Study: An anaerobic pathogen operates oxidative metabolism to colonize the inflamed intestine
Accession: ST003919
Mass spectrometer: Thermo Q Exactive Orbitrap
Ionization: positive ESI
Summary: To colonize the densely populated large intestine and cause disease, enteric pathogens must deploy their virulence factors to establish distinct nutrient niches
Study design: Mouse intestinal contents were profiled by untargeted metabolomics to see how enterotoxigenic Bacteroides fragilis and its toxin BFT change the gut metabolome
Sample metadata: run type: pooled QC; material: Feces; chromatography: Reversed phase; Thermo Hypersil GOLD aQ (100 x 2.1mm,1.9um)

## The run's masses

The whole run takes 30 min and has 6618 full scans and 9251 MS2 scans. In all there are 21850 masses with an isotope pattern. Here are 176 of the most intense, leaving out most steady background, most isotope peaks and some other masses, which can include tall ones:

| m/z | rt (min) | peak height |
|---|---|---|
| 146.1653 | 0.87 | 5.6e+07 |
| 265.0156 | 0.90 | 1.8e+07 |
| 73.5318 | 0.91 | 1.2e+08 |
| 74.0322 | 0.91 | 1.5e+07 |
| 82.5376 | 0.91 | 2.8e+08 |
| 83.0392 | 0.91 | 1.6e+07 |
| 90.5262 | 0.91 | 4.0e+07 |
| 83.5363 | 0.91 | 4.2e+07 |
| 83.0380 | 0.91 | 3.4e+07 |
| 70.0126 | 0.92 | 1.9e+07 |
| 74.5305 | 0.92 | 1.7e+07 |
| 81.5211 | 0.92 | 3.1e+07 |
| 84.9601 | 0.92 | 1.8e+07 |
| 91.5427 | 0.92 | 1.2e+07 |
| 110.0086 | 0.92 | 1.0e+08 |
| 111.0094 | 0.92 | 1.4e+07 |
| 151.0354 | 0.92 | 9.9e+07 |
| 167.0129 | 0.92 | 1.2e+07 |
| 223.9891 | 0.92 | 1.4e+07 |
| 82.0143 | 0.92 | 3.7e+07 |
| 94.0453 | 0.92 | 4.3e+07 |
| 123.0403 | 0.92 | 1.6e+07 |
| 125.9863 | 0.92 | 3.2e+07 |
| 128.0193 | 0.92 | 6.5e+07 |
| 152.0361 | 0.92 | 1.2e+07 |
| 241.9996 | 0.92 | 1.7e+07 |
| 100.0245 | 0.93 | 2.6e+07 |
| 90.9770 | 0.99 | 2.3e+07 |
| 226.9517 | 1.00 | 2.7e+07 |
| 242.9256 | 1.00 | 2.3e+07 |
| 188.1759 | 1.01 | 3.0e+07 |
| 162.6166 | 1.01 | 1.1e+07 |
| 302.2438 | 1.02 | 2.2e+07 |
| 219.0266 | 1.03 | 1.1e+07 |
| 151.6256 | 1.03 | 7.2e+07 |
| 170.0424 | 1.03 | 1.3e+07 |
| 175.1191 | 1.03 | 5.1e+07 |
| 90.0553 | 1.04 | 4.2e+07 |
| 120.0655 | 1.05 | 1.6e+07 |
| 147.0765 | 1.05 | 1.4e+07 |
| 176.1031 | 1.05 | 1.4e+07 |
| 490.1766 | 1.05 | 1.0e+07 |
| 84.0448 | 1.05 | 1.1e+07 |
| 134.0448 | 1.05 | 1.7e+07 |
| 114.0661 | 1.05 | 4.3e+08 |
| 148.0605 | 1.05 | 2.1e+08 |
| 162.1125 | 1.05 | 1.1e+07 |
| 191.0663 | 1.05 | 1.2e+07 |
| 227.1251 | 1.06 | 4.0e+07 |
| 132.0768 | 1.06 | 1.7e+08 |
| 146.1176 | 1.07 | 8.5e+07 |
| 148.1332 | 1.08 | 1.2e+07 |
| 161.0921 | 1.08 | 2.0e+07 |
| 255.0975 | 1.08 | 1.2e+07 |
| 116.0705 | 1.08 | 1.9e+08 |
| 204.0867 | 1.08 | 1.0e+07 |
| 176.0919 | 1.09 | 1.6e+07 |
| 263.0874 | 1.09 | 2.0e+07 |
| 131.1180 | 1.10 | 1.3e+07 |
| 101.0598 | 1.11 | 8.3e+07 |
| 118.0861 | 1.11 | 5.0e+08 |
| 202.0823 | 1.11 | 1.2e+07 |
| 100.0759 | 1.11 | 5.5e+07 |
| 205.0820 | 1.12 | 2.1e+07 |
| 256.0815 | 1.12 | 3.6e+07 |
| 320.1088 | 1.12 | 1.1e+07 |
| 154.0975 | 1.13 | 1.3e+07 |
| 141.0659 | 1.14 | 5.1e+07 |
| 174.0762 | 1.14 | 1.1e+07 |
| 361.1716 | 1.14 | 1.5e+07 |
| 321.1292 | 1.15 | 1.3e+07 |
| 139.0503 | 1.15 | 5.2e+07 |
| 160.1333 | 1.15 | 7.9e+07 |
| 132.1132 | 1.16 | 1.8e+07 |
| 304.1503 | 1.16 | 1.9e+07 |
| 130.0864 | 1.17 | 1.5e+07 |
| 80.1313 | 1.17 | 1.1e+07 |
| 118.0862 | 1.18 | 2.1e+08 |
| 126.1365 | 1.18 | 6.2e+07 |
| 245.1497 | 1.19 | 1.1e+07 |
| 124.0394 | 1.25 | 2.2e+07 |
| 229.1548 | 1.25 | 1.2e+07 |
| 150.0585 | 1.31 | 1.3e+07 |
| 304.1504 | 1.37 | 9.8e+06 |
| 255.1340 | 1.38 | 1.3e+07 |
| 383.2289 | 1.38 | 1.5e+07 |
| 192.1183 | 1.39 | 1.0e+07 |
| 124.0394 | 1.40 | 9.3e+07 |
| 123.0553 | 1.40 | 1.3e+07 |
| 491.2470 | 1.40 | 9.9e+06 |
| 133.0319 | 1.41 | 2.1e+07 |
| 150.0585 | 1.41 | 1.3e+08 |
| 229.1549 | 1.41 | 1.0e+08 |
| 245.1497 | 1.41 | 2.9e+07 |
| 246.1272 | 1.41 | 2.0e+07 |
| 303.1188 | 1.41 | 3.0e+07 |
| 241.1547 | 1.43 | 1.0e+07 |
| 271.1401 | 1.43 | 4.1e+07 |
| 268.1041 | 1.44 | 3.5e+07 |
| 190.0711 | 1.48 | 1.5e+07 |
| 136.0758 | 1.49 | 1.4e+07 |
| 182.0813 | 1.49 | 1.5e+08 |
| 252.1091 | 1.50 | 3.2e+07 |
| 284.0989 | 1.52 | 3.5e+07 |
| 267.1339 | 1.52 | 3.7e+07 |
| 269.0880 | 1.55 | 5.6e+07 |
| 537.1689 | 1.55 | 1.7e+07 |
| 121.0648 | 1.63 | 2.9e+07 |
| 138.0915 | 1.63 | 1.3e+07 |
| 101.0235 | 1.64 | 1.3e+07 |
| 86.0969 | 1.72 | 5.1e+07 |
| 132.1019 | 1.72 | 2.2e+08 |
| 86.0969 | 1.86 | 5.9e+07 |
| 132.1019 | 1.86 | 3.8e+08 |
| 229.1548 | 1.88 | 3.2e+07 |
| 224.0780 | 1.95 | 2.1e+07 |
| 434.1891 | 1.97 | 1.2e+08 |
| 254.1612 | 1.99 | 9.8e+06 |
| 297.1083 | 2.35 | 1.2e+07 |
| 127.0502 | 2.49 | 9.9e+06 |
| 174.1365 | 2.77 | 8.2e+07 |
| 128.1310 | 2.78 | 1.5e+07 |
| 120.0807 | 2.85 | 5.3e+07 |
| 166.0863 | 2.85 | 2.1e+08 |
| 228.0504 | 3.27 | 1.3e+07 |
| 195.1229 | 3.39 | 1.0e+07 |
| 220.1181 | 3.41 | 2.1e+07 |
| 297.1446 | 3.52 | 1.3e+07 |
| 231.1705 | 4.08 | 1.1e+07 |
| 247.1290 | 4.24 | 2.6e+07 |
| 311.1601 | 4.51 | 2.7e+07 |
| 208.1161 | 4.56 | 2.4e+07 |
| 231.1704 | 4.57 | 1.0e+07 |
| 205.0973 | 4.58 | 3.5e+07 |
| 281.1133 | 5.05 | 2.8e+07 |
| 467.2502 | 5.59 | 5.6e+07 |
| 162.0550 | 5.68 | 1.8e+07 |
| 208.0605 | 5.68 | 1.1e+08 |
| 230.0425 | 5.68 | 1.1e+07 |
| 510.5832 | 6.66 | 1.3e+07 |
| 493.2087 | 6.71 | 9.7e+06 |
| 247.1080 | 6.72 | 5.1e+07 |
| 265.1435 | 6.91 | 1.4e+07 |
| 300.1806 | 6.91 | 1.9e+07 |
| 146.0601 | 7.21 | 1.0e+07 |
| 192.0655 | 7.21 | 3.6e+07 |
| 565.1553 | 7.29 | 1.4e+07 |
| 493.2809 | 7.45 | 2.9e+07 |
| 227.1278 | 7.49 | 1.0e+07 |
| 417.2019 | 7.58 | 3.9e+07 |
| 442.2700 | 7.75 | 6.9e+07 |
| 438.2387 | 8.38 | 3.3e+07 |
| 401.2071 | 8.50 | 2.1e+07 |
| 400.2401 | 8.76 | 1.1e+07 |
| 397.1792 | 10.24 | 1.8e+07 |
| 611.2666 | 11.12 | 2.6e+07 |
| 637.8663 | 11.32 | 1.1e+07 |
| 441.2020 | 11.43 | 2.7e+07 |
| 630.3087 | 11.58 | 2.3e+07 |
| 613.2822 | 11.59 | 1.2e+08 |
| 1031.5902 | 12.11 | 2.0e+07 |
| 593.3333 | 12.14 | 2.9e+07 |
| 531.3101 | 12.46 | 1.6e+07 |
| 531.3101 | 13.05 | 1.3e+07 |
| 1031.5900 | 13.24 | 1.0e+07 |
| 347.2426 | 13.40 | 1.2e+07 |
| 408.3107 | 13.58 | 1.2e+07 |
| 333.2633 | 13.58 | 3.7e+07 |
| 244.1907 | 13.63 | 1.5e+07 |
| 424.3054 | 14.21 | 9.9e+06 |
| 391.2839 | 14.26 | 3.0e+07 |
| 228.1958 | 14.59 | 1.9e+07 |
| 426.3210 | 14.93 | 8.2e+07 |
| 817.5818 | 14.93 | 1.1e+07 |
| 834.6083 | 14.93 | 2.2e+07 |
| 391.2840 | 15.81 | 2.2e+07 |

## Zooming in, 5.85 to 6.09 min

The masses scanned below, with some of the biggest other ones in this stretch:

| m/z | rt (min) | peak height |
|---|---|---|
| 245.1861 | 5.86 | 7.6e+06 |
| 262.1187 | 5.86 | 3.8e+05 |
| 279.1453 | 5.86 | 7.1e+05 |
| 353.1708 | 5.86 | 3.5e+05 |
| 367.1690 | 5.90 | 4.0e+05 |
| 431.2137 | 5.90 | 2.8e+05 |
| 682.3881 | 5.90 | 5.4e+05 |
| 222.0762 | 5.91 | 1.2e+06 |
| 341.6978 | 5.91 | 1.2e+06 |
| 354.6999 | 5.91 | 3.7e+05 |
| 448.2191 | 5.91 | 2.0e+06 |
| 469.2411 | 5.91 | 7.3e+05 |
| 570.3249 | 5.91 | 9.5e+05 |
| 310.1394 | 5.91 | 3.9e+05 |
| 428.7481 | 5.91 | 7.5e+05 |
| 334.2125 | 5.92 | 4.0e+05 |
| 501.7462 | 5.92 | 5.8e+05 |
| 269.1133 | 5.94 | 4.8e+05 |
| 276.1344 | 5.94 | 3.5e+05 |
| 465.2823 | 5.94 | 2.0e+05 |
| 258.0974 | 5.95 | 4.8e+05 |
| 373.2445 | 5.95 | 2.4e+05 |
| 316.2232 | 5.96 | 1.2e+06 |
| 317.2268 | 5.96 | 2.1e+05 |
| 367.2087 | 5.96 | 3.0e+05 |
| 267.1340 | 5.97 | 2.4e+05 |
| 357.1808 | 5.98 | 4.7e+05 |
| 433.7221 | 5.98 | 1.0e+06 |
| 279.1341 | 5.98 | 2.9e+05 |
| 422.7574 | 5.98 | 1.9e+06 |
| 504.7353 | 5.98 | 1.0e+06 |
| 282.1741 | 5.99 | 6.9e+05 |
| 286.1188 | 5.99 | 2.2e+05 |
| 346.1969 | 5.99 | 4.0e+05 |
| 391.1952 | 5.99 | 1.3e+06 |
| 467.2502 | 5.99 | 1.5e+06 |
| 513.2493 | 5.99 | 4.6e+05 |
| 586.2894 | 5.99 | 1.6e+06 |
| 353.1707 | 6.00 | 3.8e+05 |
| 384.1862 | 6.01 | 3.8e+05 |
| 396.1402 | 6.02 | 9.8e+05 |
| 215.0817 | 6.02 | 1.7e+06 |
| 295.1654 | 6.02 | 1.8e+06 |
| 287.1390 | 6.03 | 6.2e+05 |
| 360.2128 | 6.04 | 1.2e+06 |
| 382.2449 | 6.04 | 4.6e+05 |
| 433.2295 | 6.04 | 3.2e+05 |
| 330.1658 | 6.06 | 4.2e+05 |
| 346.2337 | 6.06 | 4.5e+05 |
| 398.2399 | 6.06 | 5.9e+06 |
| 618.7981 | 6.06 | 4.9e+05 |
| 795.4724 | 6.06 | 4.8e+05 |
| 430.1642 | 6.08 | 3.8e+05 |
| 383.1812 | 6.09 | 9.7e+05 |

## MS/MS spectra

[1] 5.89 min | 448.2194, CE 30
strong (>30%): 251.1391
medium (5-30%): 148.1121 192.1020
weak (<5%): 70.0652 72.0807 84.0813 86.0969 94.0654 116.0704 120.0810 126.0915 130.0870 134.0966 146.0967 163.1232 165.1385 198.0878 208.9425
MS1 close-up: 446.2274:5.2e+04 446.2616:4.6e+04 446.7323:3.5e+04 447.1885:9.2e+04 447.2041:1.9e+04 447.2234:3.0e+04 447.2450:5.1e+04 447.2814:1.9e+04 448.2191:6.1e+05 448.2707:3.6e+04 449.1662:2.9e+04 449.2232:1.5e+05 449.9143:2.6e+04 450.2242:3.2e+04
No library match. Formula: undetermined. Fragments with one fitting formula: 148.1121 C10H14N+.

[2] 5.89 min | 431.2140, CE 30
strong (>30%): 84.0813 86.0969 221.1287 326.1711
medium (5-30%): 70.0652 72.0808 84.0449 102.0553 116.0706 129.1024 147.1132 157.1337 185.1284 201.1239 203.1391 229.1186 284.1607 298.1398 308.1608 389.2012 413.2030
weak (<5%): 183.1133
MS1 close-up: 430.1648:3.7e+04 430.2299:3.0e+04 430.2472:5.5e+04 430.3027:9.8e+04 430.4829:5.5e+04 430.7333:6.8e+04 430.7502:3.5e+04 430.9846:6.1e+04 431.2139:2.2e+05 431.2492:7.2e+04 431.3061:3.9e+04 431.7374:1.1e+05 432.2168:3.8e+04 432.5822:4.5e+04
Ion C18H31N4O8+, likely [M+H]+ of C18H30N4O8; structure open. (p = 0.85) The spectrum may be mixed.
Peak assignments:
70.0652 = C4H8N+
72.0808 = C4H10N+
84.0449 = C4H6NO+
84.0813 = C5H10N+
86.0969 = C5H12N+
102.0553 = C4H8NO2+
116.0706 = C5H10NO2+
129.1024 = C6H13N2O+
147.1132 = C6H15N2O2+
157.1337 = C8H17N2O+
183.1133 = C9H15N2O2+
185.1284 = C9H17N2O2+
201.1239 = C9H17N2O3+
203.1391 = C9H19N2O3+
221.1287 = C12H17N2O2+
229.1186 = C10H17N2O4+
284.1607 = C13H22N3O4+
298.1398 = C13H20N3O5+
308.1608 = C15H22N3O4+
326.1711 = C15H24N3O5+
413.2030 = C18H29N4O7+ loss of H2O

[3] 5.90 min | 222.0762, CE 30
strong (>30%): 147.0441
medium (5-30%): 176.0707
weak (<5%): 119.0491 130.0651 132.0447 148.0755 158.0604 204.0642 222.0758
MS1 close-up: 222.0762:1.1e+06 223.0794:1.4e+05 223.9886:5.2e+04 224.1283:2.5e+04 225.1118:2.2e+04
The ion is C11H12NO4+. (p = 1.00). Likely class: Carboxylic acids and derivatives.
Peak assignments:
147.0441 = C9H7O2+ loss of C2H5NO2
176.0707 = C10H10NO2+ loss of CH2O2
222.0758 = precursor

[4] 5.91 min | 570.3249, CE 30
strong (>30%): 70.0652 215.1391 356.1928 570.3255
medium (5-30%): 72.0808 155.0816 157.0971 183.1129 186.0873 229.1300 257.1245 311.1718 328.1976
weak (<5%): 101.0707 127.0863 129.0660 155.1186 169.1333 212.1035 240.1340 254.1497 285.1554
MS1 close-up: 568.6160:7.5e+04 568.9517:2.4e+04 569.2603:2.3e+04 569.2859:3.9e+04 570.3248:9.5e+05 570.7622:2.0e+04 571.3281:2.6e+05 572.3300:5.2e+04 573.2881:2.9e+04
Ion C25H44N7O8+, likely [M+H]+ of C25H43N7O8; structure open. (p = 0.94). Likely class: Polypeptides.
Possible structures for C25H43N7O8 [M+H]+ (probability):
CC(N)C(=O)NCC(=O)NCC(=O)NC(C)C(=O)NC(C(=O)N1CCCC1C(=O)NC(C(=O)O)C(C)C)C(C)C (in silico), p=0.07
CC(NC(=O)CN)C(=O)NCC(=O)NC(C)C(=O)NC(C(=O)N1CCCC1C(=O)NC(C(=O)O)C(C)C)C(C)C (in silico), p=0.03
not listed, p=0.90
Peak assignments:
70.0652 = C4H8N+
72.0808 = C4H10N+
129.0660 = C5H9N2O2+
155.0816 = C7H11N2O2+
157.0971 = C7H13N2O2+
183.1129 = C9H15N2O2+
186.0873 = C7H12N3O3+
215.1391 = C10H19N2O3+
229.1300 = C9H17N4O3+
240.1340 = C11H18N3O3+
254.1497 = C12H20N3O3+
257.1245 = C10H17N4O4+
311.1718 = C14H23N4O4+
356.1928 = C15H26N5O5+
570.3255 = precursor

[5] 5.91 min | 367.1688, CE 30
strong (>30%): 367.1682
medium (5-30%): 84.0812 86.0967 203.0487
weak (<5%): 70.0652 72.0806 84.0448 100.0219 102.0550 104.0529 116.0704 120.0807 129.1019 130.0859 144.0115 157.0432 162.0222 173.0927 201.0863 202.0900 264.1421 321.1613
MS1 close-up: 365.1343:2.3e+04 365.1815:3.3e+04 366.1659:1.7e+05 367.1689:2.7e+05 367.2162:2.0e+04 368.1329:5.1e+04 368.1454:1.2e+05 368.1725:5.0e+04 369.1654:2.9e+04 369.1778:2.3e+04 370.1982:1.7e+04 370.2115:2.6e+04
Level 4: C18H26N2O4S | [M+H]+.
Peak assignments:
70.0652 = C4H8N+
72.0806 = C4H10N+
84.0448 = C4H6NO+
84.0812 = C5H10N+
86.0967 = C5H12N+
100.0219 = C4H6NS+
102.0550 = C4H8NO2+
104.0529 = C4H10NS+
116.0704 = C5H10NO2+
120.0807 = C8H10N+
129.1019 = C6H13N2O+
130.0859 = C6H12NO2+
144.0115 = C5H6NO2S+
157.0432 = C6H9N2OS+
162.0222 = C5H8NO3S+
173.0927 = C7H13N2O3+
201.0863 = C8H13N2O4+
202.0900 = C9H16NO2S+
203.0487 = C7H11N2O3S+
264.1421 = C15H22NOS+
367.1682 = precursor

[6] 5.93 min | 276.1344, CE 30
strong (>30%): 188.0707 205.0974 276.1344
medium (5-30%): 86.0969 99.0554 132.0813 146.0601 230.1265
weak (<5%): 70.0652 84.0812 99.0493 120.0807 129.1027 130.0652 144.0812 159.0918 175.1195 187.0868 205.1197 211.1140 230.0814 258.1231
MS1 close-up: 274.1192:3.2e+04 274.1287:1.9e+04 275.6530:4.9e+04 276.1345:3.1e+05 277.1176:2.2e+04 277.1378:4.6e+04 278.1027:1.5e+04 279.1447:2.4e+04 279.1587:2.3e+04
The ion is C14H18N3O3+. (p = 1.00). Likely class: Carboxylic acids and derivatives.
Peak assignments:
70.0652 = C4H8N+
86.0969 = C5H12N+
99.0554 = C4H7N2O+
120.0807 = C8H10N+
132.0813 = C9H10N+
146.0601 = C9H8NO+
187.0868 = C11H11N2O+ loss of C3H7NO2
188.0707 = C11H10NO2+ loss of C3H8N2O
205.0974 = C11H13N2O2+ loss of C3H5NO
276.1344 = precursor

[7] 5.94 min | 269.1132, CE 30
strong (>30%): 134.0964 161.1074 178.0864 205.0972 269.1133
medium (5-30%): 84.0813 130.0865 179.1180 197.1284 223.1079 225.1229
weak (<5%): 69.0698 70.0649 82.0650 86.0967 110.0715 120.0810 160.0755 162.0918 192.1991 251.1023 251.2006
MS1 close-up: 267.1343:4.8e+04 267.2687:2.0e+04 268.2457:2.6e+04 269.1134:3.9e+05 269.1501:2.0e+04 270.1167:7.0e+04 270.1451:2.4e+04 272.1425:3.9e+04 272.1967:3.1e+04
Ion C12H17N2O5+, likely [M+H]+ of C12H16N2O5; structure open. (p = 0.98). Likely class: Carboxylic acids and derivatives.
Possible structures for C12H16N2O5 [M+H]+ (probability):
NC(CCCCn1c(C=O)ccc1C(=O)O)C(=O)O (in silico), p=0.18
not listed, p=0.82
Peak assignments:
84.0813 = C5H10N+
86.0967 = C5H12N+
130.0865 = C6H12NO2+
134.0964 = C9H12N+
161.1074 = C10H13N2+
178.0864 = C10H12NO2+ loss of C2H5NO3
179.1180 = C10H15N2O+ loss of C2H2O4
197.1284 = C10H17N2O2+ loss of C2O3
205.0972 = C11H13N2O2+ loss of CH2O2 + H2O
223.1079 = C11H15N2O3+ loss of CH2O2
225.1229 = C11H17N2O3+ loss of CO2
251.1023 = C12H15N2O4+ loss of H2O
269.1133 = precursor

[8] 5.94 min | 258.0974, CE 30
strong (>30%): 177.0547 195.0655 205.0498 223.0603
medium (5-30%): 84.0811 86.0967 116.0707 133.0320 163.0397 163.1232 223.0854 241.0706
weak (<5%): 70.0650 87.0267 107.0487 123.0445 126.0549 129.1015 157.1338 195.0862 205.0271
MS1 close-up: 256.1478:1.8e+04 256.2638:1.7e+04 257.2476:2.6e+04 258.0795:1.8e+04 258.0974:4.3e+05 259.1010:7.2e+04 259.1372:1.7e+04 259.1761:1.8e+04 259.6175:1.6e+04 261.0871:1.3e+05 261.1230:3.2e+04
Best ion formula, uncertain: C11H16NO6+. (p = 0.83).
Peak assignments:
107.0487 = C7H7O+
123.0445 = C7H7O2+
163.0397 = C9H7O3+
177.0547 = C10H9O3+
195.0655 = C10H11O4+ loss of CH5NO2
205.0498 = C11H9O4+ loss of 2 H2O + NH3
223.0603 = C11H11O5+ loss of H2O + NH3
241.0706 = C11H13O6+ loss of NH3

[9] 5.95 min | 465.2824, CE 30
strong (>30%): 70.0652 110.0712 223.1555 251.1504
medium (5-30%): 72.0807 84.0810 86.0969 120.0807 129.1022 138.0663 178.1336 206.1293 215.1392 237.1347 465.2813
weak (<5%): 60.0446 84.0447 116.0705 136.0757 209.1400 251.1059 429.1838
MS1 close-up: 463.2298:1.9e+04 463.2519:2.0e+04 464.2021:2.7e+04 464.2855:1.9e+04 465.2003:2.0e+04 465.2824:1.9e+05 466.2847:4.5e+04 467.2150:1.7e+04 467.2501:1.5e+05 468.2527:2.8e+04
Ion C22H37N6O5+, likely [M+H]+ of C22H36N6O5; structure open. (p = 0.94). Likely class: Polypeptides.
Possible structures for C22H36N6O5 [M+H]+ (probability):
CC(C)CC(N)C(=O)NC(Cc1cnc[nH]1)C(=O)N1CCCC1C(=O)NC(C(=O)O)C(C)C (in silico), p=0.12
CCC(C)C(N)C(=O)NC(Cc1cnc[nH]1)C(=O)N1CCCC1C(=O)NC(C(=O)O)C(C)C (in silico), p=0.05
not listed, p=0.83
Peak assignments:
70.0652 = C4H8N+
72.0807 = C4H10N+
84.0447 = C4H6NO+
84.0810 = C5H10N+
86.0969 = C5H12N+
110.0712 = C5H8N3+
116.0705 = C5H10NO2+
120.0807 = C8H10N+
129.1022 = C6H13N2O+
138.0663 = C6H8N3O+
178.1336 = C10H16N3+
206.1293 = C11H16N3O+
215.1392 = C10H19N2O3+
223.1555 = C11H19N4O+
237.1347 = C11H17N4O2+
251.1504 = C12H19N4O2+
465.2813 = precursor

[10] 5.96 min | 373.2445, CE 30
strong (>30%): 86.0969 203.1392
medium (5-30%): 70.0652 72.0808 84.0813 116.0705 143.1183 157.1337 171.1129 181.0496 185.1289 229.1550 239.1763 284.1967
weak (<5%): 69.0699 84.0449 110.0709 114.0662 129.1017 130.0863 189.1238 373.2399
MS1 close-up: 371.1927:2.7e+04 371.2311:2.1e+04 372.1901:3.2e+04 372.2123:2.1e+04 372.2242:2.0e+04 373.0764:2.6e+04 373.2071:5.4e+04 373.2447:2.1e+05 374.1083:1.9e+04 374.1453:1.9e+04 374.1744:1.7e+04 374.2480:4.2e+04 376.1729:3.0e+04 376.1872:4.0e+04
Ion C17H33N4O5+, likely [M+H]+ of C17H32N4O5; structure open. (p = 0.96). Likely class: Polypeptides.
Possible structures for C17H32N4O5 [M+H]+ (probability):
CCC(C)C(NC(=O)C(C)NC(=O)C(N)C(C)C)C(=O)NC(C)C(=O)O, p=0.08
CCC(C)C(NC(=O)C(NC(=O)C(C)N)C(C)C)C(=O)NC(C)C(=O)O, p=0.06
CCC(C)C(NC(=O)CN)C(=O)NC(CC(C)C)C(=O)NC(C)C(=O)O, p=0.05
not listed, p=0.81
Peak assignments:
70.0652 = C4H8N+
72.0808 = C4H10N+
84.0813 = C5H10N+
86.0969 = C5H12N+
116.0705 = C5H10NO2+
143.1183 = C7H15N2O+
157.1337 = C8H17N2O+
171.1129 = C8H15N2O2+
181.0496 = C9H9O4+
185.1289 = C9H17N2O2+
203.1392 = C9H19N2O3+
229.1550 = C11H21N2O3+
239.1763 = C13H23N2O2+
284.1967 = C14H26N3O3+ loss of C3H7NO2

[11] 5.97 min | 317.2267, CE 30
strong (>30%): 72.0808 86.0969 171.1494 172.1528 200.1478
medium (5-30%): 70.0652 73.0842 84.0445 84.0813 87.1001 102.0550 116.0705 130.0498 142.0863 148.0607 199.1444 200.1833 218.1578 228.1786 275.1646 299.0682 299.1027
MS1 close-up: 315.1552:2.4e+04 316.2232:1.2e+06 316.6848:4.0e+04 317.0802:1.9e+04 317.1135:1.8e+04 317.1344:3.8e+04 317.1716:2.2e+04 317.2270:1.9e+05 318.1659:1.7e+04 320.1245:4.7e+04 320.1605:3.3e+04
Ion C15H30N3O4+, likely [M+H]+ of C15H29N3O4; structure open. The selected precursor is its M+1 isotope peak. (p = 0.76)

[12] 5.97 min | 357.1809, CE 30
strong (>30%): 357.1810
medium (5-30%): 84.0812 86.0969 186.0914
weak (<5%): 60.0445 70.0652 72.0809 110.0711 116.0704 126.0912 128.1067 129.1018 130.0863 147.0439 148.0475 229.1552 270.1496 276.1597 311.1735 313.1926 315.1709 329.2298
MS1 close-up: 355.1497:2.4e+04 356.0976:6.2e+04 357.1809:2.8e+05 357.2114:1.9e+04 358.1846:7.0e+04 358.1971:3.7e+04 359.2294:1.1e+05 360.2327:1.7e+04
The ion is C20H25N2O4+. (p = 0.90).
Peak assignments:
60.0445 = C2H6NO+
70.0652 = C4H8N+
72.0809 = C4H10N+
84.0812 = C5H10N+
86.0969 = C5H12N+
116.0704 = C5H10NO2+
126.0912 = C7H12NO+
128.1067 = C7H14NO+
129.1018 = C6H13N2O+
130.0863 = C6H12NO2+
147.0439 = C9H7O2+
186.0914 = C12H12NO+
270.1496 = C17H20NO2+ loss of C3H5NO2
276.1597 = C16H22NO3+ loss of C4H3NO
315.1709 = C18H23N2O3+ loss of C2H2O
357.1810 = precursor

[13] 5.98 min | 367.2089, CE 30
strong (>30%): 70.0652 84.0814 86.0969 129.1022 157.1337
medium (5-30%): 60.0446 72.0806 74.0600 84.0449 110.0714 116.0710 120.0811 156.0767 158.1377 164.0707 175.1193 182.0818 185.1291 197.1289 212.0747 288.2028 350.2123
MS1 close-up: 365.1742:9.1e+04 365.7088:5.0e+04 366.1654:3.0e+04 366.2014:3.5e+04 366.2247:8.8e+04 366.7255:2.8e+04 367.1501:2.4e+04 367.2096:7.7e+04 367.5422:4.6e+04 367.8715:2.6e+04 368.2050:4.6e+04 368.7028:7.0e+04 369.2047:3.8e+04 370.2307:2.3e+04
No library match. Candidate ion formulas, none certain: C16H27N6O4+ 0.24. Fragments with one fitting formula: 157.1337 C8H17N2O+, 156.0767 C6H10N3O2+, 129.1022 C6H13N2O+, 120.0811 C8H10N+, 116.0710 C5H10NO2+, 110.0714 C5H8N3+, 86.0969 C5H12N+, 84.0814 C5H10N+, 84.0449 C4H6NO+, 74.0600 C3H8NO+, 72.0806 C4H10N+, 70.0652 C4H8N+, 60.0446 C2H6NO+. Often a marker: 86.0969 (leucine or isoleucine immonium), 84.0814 (lysine or pipecolate immonium), 70.0652 (proline immonium); isomers are possible. The spectrum may be mixed.

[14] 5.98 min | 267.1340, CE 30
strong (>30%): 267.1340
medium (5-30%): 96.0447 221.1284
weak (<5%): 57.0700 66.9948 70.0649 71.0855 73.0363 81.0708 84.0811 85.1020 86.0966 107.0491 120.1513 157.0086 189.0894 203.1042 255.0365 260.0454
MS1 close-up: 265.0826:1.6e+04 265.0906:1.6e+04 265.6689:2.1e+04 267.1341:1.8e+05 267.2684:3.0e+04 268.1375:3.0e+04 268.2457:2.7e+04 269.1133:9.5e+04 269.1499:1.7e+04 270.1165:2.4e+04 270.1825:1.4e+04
The ion is C13H19N2O4+. (p = 0.98). Likely class: Carboxylic acids and derivatives.
Peak assignments:
57.0700 = C4H9+
70.0649 = C4H8N+
71.0855 = C5H11+
81.0708 = C6H9+
84.0811 = C5H10N+
86.0966 = C5H12N+
96.0447 = C5H6NO+
107.0491 = C7H7O+
221.1284 = C12H17N2O2+ loss of CH2O2
267.1340 = precursor

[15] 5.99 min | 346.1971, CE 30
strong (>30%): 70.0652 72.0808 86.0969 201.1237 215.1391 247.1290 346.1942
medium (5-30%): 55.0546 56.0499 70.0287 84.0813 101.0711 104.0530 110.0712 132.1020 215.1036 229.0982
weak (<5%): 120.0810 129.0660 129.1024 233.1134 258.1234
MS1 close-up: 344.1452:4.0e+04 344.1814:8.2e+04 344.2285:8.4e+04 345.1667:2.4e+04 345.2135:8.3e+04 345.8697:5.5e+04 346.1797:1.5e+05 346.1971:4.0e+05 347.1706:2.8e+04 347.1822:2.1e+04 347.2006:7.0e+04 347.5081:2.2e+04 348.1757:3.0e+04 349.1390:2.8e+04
Ion C15H28N3O6+, likely [M+H]+ of C15H27N3O6; structure open. (p = 0.94).
Possible structures for C15H27N3O6 [M+H]+ (probability):
Val-Asp-Ile, CCC(C)C(NC(=O)C(CC(=O)O)NC(=O)C(N)C(C)C)C(=O)O, p=0.07
Val-Asp-Leu, CC(C)CC(NC(=O)C(CC(=O)O)NC(=O)C(N)C(C)C)C(=O)O, p=0.06
not listed, p=0.87
Peak assignments:
55.0546 = C4H7+
56.0499 = C3H6N+
70.0287 = C3H4NO+
70.0652 = C4H8N+
72.0808 = C4H10N+
84.0813 = C5H10N+
86.0969 = C5H12N+
101.0711 = C4H9N2O+
110.0712 = C5H8N3+
132.1020 = C6H14NO2+
201.1237 = C9H17N2O3+
215.1036 = C9H15N2O4+
215.1391 = C10H19N2O3+
229.0982 = C13H13N2O2+
233.1134 = C9H17N2O5+
247.1290 = C10H19N2O5+ loss of C5H9NO
258.1234 = C14H16N3O2+
346.1942 = precursor

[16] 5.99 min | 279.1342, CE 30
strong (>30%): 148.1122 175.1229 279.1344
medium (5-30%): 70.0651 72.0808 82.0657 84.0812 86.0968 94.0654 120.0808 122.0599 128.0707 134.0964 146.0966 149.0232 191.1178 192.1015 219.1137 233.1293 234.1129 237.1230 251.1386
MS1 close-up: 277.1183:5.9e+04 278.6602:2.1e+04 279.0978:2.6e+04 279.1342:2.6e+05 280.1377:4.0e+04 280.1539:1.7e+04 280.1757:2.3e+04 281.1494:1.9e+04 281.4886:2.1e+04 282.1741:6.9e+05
Best ion formula, uncertain: C14H19N2O4+. (p = 0.52).
Peak assignments:
70.0651 = C4H8N+
72.0808 = C4H10N+
82.0657 = C5H8N+
84.0812 = C5H10N+
86.0968 = C5H12N+
94.0654 = C6H8N+
120.0808 = C8H10N+
122.0599 = C7H8NO+
128.0707 = C6H10NO2+
134.0964 = C9H12N+
146.0966 = C10H12N+
148.1122 = C10H14N+
149.0232 = C8H5O3+
175.1229 = C11H15N2+
191.1178 = C11H15N2O+ loss of C3H4O3
192.1015 = C11H14NO2+ loss of C3H5NO2
219.1137 = C12H15N2O2+ loss of C2H4O2
233.1293 = C13H17N2O2+ loss of CH2O2
234.1129 = C13H16NO3+ loss of CH3NO
237.1230 = C12H17N2O3+ loss of C2H2O
251.1386 = C13H19N2O3+ loss of CO
279.1344 = precursor

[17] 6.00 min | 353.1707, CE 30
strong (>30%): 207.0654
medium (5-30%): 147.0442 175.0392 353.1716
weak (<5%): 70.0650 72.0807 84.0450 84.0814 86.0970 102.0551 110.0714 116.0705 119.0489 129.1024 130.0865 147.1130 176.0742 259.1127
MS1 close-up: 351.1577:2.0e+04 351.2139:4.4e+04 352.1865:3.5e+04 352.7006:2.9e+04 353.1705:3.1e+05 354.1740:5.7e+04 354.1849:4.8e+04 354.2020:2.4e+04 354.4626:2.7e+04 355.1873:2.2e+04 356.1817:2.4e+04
Ion C17H25N2O6+, likely [M+H]+ of C17H24N2O6; structure open. (p = 0.99).
Possible structures for C17H24N2O6 [M+H]+ (probability):
COc1cc(C=CC(=O)NCCCCC(N)C(=O)O)cc(OC)c1O (in silico), p=0.09
COc1cc(C=CC(=O)NC(CCCCN)C(=O)O)cc(OC)c1O (in silico), p=0.05
not listed, p=0.86
Peak assignments:
84.0814 = C5H10N+
86.0970 = C5H12N+
147.0442 = C9H7O2+
175.0392 = C10H7O3+
207.0654 = C11H11O4+
353.1716 = precursor

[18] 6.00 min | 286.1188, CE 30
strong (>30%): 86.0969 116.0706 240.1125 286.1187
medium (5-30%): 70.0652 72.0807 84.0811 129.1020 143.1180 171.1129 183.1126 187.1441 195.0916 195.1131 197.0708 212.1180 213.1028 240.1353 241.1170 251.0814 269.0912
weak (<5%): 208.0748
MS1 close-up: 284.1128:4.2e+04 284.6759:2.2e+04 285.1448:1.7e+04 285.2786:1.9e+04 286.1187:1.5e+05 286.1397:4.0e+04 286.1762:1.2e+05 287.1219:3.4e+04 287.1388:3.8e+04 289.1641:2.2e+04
Best ion formula, uncertain: C15H16N3O3+. (p = 0.65) The spectrum may be mixed.
Peak assignments:
70.0652 = C4H8N+
72.0807 = C4H10N+
84.0811 = C5H10N+
116.0706 = C5H10NO2+
195.0916 = C13H11N2+ loss of C2H5NO3
197.0708 = C12H9N2O+ loss of C3H7NO2
208.0748 = C14H10NO+ loss of CH6N2O2
212.1180 = C13H14N3+ loss of C2H2O3
213.1028 = C13H13N2O+ loss of C2H3NO2
240.1125 = C14H14N3O+ loss of CH2O2
251.0814 = C15H11N2O2+ loss of H2O + NH3
286.1187 = precursor

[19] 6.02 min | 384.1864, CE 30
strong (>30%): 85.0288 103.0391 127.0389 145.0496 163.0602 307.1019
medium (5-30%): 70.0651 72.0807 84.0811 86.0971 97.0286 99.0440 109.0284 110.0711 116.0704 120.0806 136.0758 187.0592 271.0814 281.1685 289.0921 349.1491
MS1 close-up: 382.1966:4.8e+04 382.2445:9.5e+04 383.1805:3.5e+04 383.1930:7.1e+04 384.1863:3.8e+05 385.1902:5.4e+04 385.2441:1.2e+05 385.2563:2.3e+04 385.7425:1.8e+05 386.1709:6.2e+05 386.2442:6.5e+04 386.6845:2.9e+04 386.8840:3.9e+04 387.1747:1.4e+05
The ion is C15H30NO10+. (p = 1.00). Likely class: Saccharolipids.
Peak assignments:
85.0288 = C4H5O2+
97.0286 = C5H5O2+
99.0440 = C5H7O2+
103.0391 = C4H7O3+
109.0284 = C6H5O2+
127.0389 = C6H7O3+
145.0496 = C6H9O4+
163.0602 = C6H11O5+
187.0592 = C8H11O5+
271.0814 = C12H15O7+
289.0921 = C12H17O8+
307.1019 = C12H19O9+
349.1491 = C15H25O9+ loss of H2O + NH3

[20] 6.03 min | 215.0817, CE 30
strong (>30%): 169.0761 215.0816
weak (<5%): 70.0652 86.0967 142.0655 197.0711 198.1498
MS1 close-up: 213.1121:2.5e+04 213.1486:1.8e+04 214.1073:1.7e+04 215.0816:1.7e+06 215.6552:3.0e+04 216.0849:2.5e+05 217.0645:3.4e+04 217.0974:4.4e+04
Ion C12H11N2O2+, likely [M+H]+ of C12H10N2O2; structure open. (p = 0.74).
Possible structures for C12H10N2O2 [M+H]+ (probability):
4,9-dihydro-3H-pyrido[3,4-b]indole-3-carboxylic acid, O=C(O)C1Cc2c([nH]c3ccccc23)C=N1, p=0.16
2,3-dihydro-1H-perimidine-2-carboxylic acid, O=C(O)C1Nc2cccc3cccc(c23)N1, p=0.03
O=C(O)C1=C2N=c3ccccc3=C2CCN1 (in silico), p=0.03
not listed, p=0.78
Peak assignments:
169.0761 = C11H9N2+ loss of CH2O2
215.0816 = precursor

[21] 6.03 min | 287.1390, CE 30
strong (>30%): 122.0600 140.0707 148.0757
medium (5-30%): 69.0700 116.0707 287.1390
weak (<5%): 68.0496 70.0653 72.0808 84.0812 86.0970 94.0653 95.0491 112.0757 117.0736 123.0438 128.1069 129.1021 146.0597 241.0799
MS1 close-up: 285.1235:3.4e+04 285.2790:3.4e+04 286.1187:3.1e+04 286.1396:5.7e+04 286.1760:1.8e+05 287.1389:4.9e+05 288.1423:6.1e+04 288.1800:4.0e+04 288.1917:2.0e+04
Ion C16H19N2O3+, likely [M+H]+ of C16H18N2O3; structure open. (p = 0.75).
Peak assignments:
69.0700 = C5H9+
94.0653 = C6H8N+
116.0707 = C5H10NO2+
122.0600 = C7H8NO+
140.0707 = C7H10NO2+
148.0757 = C9H10NO+
287.1390 = precursor

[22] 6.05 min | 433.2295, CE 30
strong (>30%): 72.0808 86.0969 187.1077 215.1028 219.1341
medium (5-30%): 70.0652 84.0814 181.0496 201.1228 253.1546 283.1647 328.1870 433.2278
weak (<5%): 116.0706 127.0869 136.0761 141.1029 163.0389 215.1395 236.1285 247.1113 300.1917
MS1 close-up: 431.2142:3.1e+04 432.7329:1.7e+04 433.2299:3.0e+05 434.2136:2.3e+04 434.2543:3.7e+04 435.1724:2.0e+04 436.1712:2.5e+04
Ion C18H33N4O8+, likely [M+H]+ of C18H32N4O8; structure open. (p = 0.97). Likely class: Polypeptides.
Possible structures for C18H32N4O8 [M+H]+ (probability):
CCC(C)C(NC(=O)C(NC(=O)C(N)CC(=O)O)C(C)C)C(=O)NC(CO)C(=O)O (in silico), p=0.06
CC(C)CC(NC(=O)C(NC(=O)C(N)CC(=O)O)C(C)C)C(=O)NC(CO)C(=O)O (in silico), p=0.04
not listed, p=0.90
Peak assignments:
70.0652 = C4H8N+
72.0808 = C4H10N+
84.0814 = C5H10N+
86.0969 = C5H12N+
141.1029 = C7H13N2O+
181.0496 = C9H9O4+
187.1077 = C8H15N2O3+
201.1228 = C9H17N2O3+
215.1028 = C9H15N2O4+
219.1341 = C9H19N2O4+
253.1546 = C13H21N2O3+
283.1647 = C14H23N2O4+
328.1870 = C15H26N3O5+
433.2278 = precursor

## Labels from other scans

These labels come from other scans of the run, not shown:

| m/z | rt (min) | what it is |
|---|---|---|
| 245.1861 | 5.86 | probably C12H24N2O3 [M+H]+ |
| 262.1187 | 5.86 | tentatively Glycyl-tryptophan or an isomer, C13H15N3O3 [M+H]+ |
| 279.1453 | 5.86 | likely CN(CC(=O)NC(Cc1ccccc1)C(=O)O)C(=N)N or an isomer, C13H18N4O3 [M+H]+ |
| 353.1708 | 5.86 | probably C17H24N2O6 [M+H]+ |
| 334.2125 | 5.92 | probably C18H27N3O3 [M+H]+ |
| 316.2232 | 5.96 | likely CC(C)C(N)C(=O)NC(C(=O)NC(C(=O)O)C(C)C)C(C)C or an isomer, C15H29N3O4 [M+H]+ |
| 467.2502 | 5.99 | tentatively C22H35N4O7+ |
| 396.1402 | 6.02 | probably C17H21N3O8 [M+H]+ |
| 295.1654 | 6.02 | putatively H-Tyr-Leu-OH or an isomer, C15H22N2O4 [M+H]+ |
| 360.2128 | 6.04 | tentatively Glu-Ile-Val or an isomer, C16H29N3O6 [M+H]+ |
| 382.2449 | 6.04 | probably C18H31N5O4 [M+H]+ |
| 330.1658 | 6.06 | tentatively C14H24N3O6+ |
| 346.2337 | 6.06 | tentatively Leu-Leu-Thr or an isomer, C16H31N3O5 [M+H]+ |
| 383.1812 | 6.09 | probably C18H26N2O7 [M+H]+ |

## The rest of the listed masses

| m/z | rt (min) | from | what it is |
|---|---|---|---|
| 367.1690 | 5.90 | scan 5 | probably C18H26N2O4S [M+H]+ |
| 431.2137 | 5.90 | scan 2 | probably C18H30N4O8 [M+H]+ (the spectrum may be mixed) |
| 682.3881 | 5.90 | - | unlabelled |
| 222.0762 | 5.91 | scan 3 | C11H12NO4+ |
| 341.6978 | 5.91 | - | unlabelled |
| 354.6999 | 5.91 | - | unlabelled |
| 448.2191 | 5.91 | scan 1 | unlabelled |
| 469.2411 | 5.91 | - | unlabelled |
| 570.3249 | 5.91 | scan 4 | probably C25H43N7O8 [M+H]+ |
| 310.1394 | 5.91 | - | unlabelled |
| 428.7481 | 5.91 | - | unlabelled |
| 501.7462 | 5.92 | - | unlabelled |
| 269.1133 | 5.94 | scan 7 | probably C12H16N2O5 [M+H]+ |
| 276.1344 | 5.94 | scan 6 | C14H18N3O3+ |
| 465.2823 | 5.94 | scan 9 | probably C22H36N6O5 [M+H]+ |
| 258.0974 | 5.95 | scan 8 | tentatively C11H16NO6+ |
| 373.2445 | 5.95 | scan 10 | probably C17H32N4O5 [M+H]+ |
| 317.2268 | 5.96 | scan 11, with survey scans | probably an isotope peak of 316.2232 |
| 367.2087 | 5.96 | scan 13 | unlabelled |
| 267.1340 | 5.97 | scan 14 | C13H19N2O4+ |
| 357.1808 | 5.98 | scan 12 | C20H25N2O4+ |
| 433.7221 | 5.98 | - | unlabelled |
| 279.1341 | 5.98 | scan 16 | tentatively C14H19N2O4+ |
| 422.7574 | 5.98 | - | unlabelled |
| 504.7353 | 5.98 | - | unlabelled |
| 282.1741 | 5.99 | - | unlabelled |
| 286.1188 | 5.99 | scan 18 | tentatively C15H16N3O3+ (the spectrum may be mixed) |
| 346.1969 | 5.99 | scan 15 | probably C15H27N3O6 [M+H]+ |
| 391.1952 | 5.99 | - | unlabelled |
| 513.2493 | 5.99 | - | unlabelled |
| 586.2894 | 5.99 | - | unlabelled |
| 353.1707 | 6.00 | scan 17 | probably C17H24N2O6 [M+H]+ |
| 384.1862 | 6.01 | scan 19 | C15H30NO10+ |
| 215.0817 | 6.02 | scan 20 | probably C12H10N2O2 [M+H]+ |
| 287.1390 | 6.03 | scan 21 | probably C16H18N2O3 [M+H]+ |
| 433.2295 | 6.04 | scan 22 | probably C18H32N4O8 [M+H]+ |
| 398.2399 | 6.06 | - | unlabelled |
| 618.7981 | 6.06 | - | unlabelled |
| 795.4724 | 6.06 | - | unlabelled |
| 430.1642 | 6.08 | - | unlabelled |